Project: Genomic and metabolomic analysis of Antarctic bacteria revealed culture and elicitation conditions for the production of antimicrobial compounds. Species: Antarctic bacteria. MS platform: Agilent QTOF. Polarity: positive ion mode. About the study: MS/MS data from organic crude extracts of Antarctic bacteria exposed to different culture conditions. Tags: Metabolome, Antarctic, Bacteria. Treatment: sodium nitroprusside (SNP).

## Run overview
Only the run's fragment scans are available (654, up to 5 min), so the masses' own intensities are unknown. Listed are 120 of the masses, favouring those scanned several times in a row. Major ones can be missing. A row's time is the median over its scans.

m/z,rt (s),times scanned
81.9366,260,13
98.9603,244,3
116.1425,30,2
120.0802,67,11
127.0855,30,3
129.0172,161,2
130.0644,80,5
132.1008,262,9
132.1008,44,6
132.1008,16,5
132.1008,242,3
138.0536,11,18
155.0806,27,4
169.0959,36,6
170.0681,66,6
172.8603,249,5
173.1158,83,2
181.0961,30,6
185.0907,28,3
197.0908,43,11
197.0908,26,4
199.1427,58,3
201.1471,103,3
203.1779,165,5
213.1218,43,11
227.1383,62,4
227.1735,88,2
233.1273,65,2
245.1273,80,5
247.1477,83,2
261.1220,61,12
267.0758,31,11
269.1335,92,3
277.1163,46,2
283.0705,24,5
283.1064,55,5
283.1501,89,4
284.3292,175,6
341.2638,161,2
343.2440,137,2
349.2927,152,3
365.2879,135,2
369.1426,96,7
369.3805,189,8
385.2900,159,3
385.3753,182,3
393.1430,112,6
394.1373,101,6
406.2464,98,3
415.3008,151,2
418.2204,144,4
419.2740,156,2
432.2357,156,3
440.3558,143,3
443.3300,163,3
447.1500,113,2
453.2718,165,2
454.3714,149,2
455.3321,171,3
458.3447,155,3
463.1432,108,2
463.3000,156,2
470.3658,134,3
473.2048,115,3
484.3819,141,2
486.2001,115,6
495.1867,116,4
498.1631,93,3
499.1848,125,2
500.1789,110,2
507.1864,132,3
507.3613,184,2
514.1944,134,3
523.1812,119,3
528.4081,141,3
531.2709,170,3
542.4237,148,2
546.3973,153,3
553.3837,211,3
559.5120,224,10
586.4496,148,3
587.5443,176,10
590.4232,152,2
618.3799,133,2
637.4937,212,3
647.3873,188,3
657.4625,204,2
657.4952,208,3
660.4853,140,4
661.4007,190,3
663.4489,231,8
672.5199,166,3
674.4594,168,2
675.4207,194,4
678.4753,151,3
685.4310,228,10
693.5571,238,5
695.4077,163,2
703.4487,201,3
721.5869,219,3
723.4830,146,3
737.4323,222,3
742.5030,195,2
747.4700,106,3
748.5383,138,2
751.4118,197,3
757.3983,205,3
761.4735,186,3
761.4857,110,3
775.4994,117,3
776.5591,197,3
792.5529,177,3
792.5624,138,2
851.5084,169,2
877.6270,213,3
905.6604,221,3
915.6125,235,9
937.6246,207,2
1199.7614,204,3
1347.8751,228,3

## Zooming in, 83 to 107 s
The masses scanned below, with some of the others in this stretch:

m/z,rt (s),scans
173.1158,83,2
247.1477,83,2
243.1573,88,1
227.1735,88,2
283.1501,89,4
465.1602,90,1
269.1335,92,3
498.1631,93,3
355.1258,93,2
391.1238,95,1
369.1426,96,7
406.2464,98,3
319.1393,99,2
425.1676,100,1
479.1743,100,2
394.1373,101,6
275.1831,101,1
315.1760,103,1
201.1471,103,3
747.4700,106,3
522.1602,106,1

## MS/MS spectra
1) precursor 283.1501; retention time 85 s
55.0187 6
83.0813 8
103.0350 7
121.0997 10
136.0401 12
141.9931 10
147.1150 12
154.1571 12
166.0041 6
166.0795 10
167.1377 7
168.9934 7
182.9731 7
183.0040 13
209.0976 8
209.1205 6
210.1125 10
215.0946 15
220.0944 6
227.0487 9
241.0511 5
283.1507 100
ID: Precursor loses C6H10O5 to 121.0997. Small ions: 55.0187 C3H3O+.

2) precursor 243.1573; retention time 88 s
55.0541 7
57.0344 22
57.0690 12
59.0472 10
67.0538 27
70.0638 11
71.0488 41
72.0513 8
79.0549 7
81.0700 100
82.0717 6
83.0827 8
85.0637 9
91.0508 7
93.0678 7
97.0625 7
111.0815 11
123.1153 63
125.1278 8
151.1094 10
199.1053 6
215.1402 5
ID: Small ions: 81.0700 C6H9+, 79.0549 C6H7+, 70.0638 C4H8N+, 57.0690 C4H9+, 55.0541 C4H7+.

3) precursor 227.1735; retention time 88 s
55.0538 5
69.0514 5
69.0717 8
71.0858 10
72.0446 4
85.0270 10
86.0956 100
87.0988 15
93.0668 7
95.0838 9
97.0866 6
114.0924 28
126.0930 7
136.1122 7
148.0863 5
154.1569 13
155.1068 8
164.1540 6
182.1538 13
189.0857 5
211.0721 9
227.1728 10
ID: Likely formula C12H22N2O2 ([M+H]+, ion C12H23N2O2+). This scan alone may not settle the call.
Peak formulas, by exact mass:
  55.0538 C4H7+ (loss of C8H16N2O2)
  71.0858 C5H11+ (loss of C7H12N2O2)
  72.0446 C3H6NO+ (loss of C9H17NO)
  85.0270 C4H5O2+ (loss of C8H18N2)
  86.0956 C5H12N+ (loss of C7H11NO2)
  93.0668 C2H9N2O2+ (loss of C10H14)
  95.0838 C7H11+ (loss of C5H12N2O2)
  114.0924 C6H12NO+ (loss of C6H11NO)
  136.1122 C9H14N+ (loss of C3H9NO2)
  155.1068 C9H15O2+ (loss of C3H8N2)
  182.1538 C11H20NO+ (loss of CH3NO)
  227.1728 C12H23N2O2+ (precursor)
Chance of each structure for C12H22N2O2 [M+H]+:
  Cyclo(L-leucyl-leucyl), CC(C)CC1NC(=O)C(CC(C)C)NC1=O (46%)
  Cyclo-(Leu-Ile), CCC(C)C1N=C(O)C(CC(C)C)N=C1O (4%)
  other (50%)

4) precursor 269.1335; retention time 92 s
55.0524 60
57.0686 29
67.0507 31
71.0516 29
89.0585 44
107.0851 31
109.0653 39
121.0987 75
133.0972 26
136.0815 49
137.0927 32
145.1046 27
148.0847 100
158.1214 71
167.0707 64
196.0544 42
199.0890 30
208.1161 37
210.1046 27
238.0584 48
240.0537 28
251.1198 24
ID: Precursor loses C5H8O4 to 137.0927. Small ions: 89.0585 C4H9O2+, 57.0686 C4H9+.

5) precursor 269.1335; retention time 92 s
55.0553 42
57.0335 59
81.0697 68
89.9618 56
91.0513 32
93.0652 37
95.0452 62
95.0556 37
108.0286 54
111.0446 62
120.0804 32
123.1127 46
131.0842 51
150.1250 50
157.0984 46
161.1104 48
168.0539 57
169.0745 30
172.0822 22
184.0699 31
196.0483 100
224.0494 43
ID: Small ions: 81.0697 C6H9+, 57.0335 C3H5O+, 55.0553 C4H7+.

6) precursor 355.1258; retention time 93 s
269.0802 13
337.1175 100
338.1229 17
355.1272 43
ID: Precursor loses H2O to 337.1175. Ranked ion formulas (unconfirmed): C17H18F3N2O3+, score 0.50.

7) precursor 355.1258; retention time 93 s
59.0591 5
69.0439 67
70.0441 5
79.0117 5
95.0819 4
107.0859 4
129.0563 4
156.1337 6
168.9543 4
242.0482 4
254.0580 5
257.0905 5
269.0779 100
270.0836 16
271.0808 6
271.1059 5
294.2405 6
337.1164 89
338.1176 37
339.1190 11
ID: Precursor loses H2O to 337.1164. Small ions: 69.0439 C3H5N2+. Ranked ion formulas (unconfirmed): C17H20N2NaO5+, score 0.12.

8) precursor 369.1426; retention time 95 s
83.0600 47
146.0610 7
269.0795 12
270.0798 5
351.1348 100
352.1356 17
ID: Formula only (level 4): C20H20N2O5, [M+H]+.
Peak formulas, by exact mass:
  83.0600 C4H7N2+
  146.0610 C9H8NO+
  269.0795 C16H13O4+ (loss of C4H8N2O)
  351.1348 C20H19N2O4+ (loss of H2O)

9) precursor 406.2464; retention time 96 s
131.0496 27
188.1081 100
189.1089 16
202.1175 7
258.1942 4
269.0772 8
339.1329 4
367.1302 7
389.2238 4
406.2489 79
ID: [M+H]+ of C25H31N3O2; best candidate, uncertain: Maytenine, O=C(C=Cc1ccccc1)NCCCCNCCCNC(=O)C=Cc1ccccc1. This scan alone may not settle the call.
Peak formulas, by exact mass:
  131.0496 C9H7O+
  188.1081 C12H14NO+
  258.1942 C16H24N3+ (loss of C9H8O2)
  389.2238 C25H29N2O2+ (loss of NH3)
  406.2489 C25H32N3O2+ (precursor)
Chance of each structure for C25H31N3O2 [M+H]+:
  Maytenine, O=C(C=Cc1ccccc1)NCCCCNCCCNC(=O)C=Cc1ccccc1 (66%)
  other (34%)

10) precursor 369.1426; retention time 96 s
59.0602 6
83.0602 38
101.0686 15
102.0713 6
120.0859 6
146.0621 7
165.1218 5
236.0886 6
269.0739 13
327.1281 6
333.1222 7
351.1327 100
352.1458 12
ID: Precursor loses H2O to 351.1327. Small ions: 165.1218 C6H17N2O3+, 83.0602 C4H7N2+, 59.0602 C2H7N2+.

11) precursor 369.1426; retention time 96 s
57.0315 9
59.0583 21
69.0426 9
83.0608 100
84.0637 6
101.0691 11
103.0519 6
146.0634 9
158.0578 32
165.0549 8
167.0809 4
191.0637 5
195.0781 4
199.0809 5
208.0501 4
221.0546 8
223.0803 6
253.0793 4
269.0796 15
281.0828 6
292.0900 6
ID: Small ions: 101.0691 C4H9N2O+, 83.0608 C4H7N2+.

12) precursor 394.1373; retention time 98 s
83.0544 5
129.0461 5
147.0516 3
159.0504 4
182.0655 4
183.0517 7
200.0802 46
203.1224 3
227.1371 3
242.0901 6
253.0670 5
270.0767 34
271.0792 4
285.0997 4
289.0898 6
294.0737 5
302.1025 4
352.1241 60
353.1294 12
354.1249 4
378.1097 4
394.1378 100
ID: Tentative composition C21H20N3O5+.
Peak formulas, by exact mass:
  200.0802 C11H10N3O+ (loss of C10H10O4)
  242.0901 C13H12N3O2+ (loss of C8H8O3)
  270.0767 C15H12NO4+ (loss of C6H8N2O)
  285.0997 C19H13N2O+ (loss of C2H7NO4)
  294.0737 C17H12NO4+ (loss of C4H8N2O)
  302.1025 C16H16NO5+ (loss of C5H4N2)
  378.1097 C20H16N3O5+ (loss of CH4)
  394.1378 C21H20N3O5+ (precursor)
Chance of each structure for C21H19N3O5 [M+H]+:
  COc1cc(C2c3cnccc3C(=O)N3C=CN(C(C)=O)CC23)cc2c1OCO2 (17%)
  COc1cc(C2c3ncccc3C(=O)N3C=CN(C(C)=O)CC23)cc2c1OCO2 (14%)
  COc1cc(C2c3cccnc3C(=O)N3C=CN(C(C)=O)CC23)cc2c1OCO2 (12%)
  COc1cc(C2c3ccncc3C(=O)N3C=CN(C(C)=O)CC23)cc2c1OCO2 (9%)
  other (48%)

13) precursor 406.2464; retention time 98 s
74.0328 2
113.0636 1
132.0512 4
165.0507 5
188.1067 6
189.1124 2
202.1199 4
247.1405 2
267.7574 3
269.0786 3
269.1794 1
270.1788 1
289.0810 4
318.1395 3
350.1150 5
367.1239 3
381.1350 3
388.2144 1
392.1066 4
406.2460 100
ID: Tentative composition C25H32N3O2+. This scan alone may not settle the call.

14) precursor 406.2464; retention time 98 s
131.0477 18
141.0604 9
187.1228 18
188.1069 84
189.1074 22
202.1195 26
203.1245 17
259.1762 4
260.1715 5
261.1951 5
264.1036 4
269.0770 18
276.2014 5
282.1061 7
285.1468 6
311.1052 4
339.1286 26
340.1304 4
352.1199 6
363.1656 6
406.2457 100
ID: Likely Maytenine, O=C(C=Cc1ccccc1)NCCCCNCCCNC(=O)C=Cc1ccccc1 (C25H31N3O2, [M+H]+).
Peak formulas, by exact mass:
  131.0477 C9H7O+ (piece *C(=O)C=Cc1ccccc1)
  187.1228 C12H15N2+
  188.1069 C12H14NO+ (piece *CCCNC(=O)C=Cc1ccccc1)
  261.1951 C16H25N2O+ (loss of C9H7NO)
  264.1036 C17H14NO2+ (loss of C8H18N2)
  406.2457 C25H32N3O2+ (precursor)
Chance of each structure for C25H31N3O2 [M+H]+:
  Maytenine, O=C(C=Cc1ccccc1)NCCCCNCCCNC(=O)C=Cc1ccccc1 (72%)
  other (28%)

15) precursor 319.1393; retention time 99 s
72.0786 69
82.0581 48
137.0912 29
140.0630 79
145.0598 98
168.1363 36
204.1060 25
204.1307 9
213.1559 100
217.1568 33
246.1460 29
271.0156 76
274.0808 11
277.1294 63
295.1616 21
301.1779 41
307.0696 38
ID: Precursor loses C2H2O to 277.1294, C2H7N to 274.0808.

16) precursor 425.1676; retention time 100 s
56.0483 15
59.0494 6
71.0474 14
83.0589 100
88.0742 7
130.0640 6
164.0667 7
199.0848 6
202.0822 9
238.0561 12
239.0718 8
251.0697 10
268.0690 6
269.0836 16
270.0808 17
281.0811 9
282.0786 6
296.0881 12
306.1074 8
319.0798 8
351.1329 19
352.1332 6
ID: Small ions: 88.0742 C4H10NO+, 59.0494 C3H7O+, 56.0483 C3H6N+.

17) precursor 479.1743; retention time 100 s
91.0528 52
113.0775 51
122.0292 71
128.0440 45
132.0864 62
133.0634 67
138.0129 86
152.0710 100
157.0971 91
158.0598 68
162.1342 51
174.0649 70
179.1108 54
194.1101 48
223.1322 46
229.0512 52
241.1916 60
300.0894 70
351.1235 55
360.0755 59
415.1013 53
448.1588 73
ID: Unknown.

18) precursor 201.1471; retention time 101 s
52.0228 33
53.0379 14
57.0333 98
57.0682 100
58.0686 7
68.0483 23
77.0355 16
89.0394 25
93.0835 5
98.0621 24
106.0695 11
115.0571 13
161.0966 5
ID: Tentative composition C11H21O3+.
Peak formulas, by exact mass:
  53.0379 C4H5+ (loss of C7H16O3)
  57.0333 C3H5O+ (loss of C8H16O2)
  57.0682 C4H9+ (loss of C7H12O3)
  89.0394 C7H5+

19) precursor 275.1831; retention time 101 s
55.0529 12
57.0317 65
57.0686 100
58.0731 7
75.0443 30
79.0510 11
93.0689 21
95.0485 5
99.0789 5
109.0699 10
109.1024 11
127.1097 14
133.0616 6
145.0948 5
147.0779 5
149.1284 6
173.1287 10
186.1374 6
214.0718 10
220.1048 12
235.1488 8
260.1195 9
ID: Likely formula C14H26O5 ([M+H]+, ion C14H27O5+).
Peak formulas, by exact mass:
  55.0529 C4H7+
  57.0317 C3H5O+
  57.0686 C4H9+
  75.0443 C3H7O2+
  93.0689 C7H9+
  95.0485 C6H7O+
  99.0789 C6H11O+ (loss of C8H16O4)
  109.1024 C8H13+ (loss of C6H14O5)
  127.1097 C8H15O+ (loss of C6H12O4)
Chance of each structure for C14H28O6 [M+H-H2O]+:
  [3-(2,3-dihydroxypropoxy)-2-hydroxypropyl] octanoate, CCCCCCCC(=O)OCC(O)COCC(O)CO (14%)
  other (86%)

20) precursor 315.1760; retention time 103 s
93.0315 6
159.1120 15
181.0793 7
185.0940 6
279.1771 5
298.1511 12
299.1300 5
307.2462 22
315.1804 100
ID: Tentative composition C16H27O6+. May be an in-source fragment.

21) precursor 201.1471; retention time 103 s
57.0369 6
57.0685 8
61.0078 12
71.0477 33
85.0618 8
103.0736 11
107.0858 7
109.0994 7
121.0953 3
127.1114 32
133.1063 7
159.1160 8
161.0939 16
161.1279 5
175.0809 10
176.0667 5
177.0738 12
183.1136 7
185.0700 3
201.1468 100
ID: The ion is C11H21O3+. This scan alone may not settle the call.
Peak formulas, by exact mass:
  57.0685 C4H9+ (loss of C7H12O3)
  71.0477 C4H7O+ (loss of C7H14O2)
  103.0736 C5H11O2+ (loss of C6H10O)
  107.0858 C8H11+
  109.0994 C8H13+ (loss of C3H8O3)
  127.1114 C8H15O+ (loss of C3H6O2)
  201.1468 C11H21O3+ (precursor)

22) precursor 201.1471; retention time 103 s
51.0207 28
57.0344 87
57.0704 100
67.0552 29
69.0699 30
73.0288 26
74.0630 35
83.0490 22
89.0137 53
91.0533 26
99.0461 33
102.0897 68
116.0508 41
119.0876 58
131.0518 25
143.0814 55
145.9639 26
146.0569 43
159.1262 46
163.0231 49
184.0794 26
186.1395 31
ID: Small ions: 73.0288 C3H5O2+, 69.0699 C5H9+, 57.0704 C4H9+.

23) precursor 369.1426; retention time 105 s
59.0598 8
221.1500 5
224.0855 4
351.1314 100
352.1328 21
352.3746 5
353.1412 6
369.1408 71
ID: Precursor loses H2O to 351.1314. Small ions: 59.0598 C2H7N2+.

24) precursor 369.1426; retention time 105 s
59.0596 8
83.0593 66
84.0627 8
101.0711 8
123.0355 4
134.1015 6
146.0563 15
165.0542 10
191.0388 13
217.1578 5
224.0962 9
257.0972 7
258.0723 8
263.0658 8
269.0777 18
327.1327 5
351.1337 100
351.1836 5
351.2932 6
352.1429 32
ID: Precursor loses H2O to 351.1337. Small ions: 101.0711 C4H9N2O+, 59.0596 C2H7N2+.

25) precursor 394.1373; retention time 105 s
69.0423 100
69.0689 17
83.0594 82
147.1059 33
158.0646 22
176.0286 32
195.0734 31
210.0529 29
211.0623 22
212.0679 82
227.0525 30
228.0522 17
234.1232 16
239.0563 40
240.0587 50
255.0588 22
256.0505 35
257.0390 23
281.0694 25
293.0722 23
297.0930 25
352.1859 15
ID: Small ions: 69.0689 C5H9+.

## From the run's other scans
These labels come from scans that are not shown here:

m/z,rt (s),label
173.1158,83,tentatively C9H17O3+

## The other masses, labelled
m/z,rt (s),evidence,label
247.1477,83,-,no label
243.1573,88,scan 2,no label
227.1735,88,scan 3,probably C12H22N2O2 [M+H]+
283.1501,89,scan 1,no label
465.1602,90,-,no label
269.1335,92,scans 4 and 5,no label
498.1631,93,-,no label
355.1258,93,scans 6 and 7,no label
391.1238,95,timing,probably [M+Na]+ of the molecule that gives 369.1426 (C20H20N2O5)
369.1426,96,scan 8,probably C20H20N2O5 [M+H]+
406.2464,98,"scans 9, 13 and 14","likely Maytenine, C25H31N3O2 [M+H]+"
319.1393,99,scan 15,no label
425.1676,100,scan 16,no label
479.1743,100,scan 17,no label
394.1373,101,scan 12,tentatively C21H20N3O5+
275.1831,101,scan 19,probably C14H26O5 [M+H]+
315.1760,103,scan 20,tentatively C16H27O6+
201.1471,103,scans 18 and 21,tentatively C11H21O3+
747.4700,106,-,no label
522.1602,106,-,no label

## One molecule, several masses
- At 96 s, 2 masses probably come from one molecule, C20H20N2O5: 369.1426 [M+H]+ and 391.1238 [M+Na]+.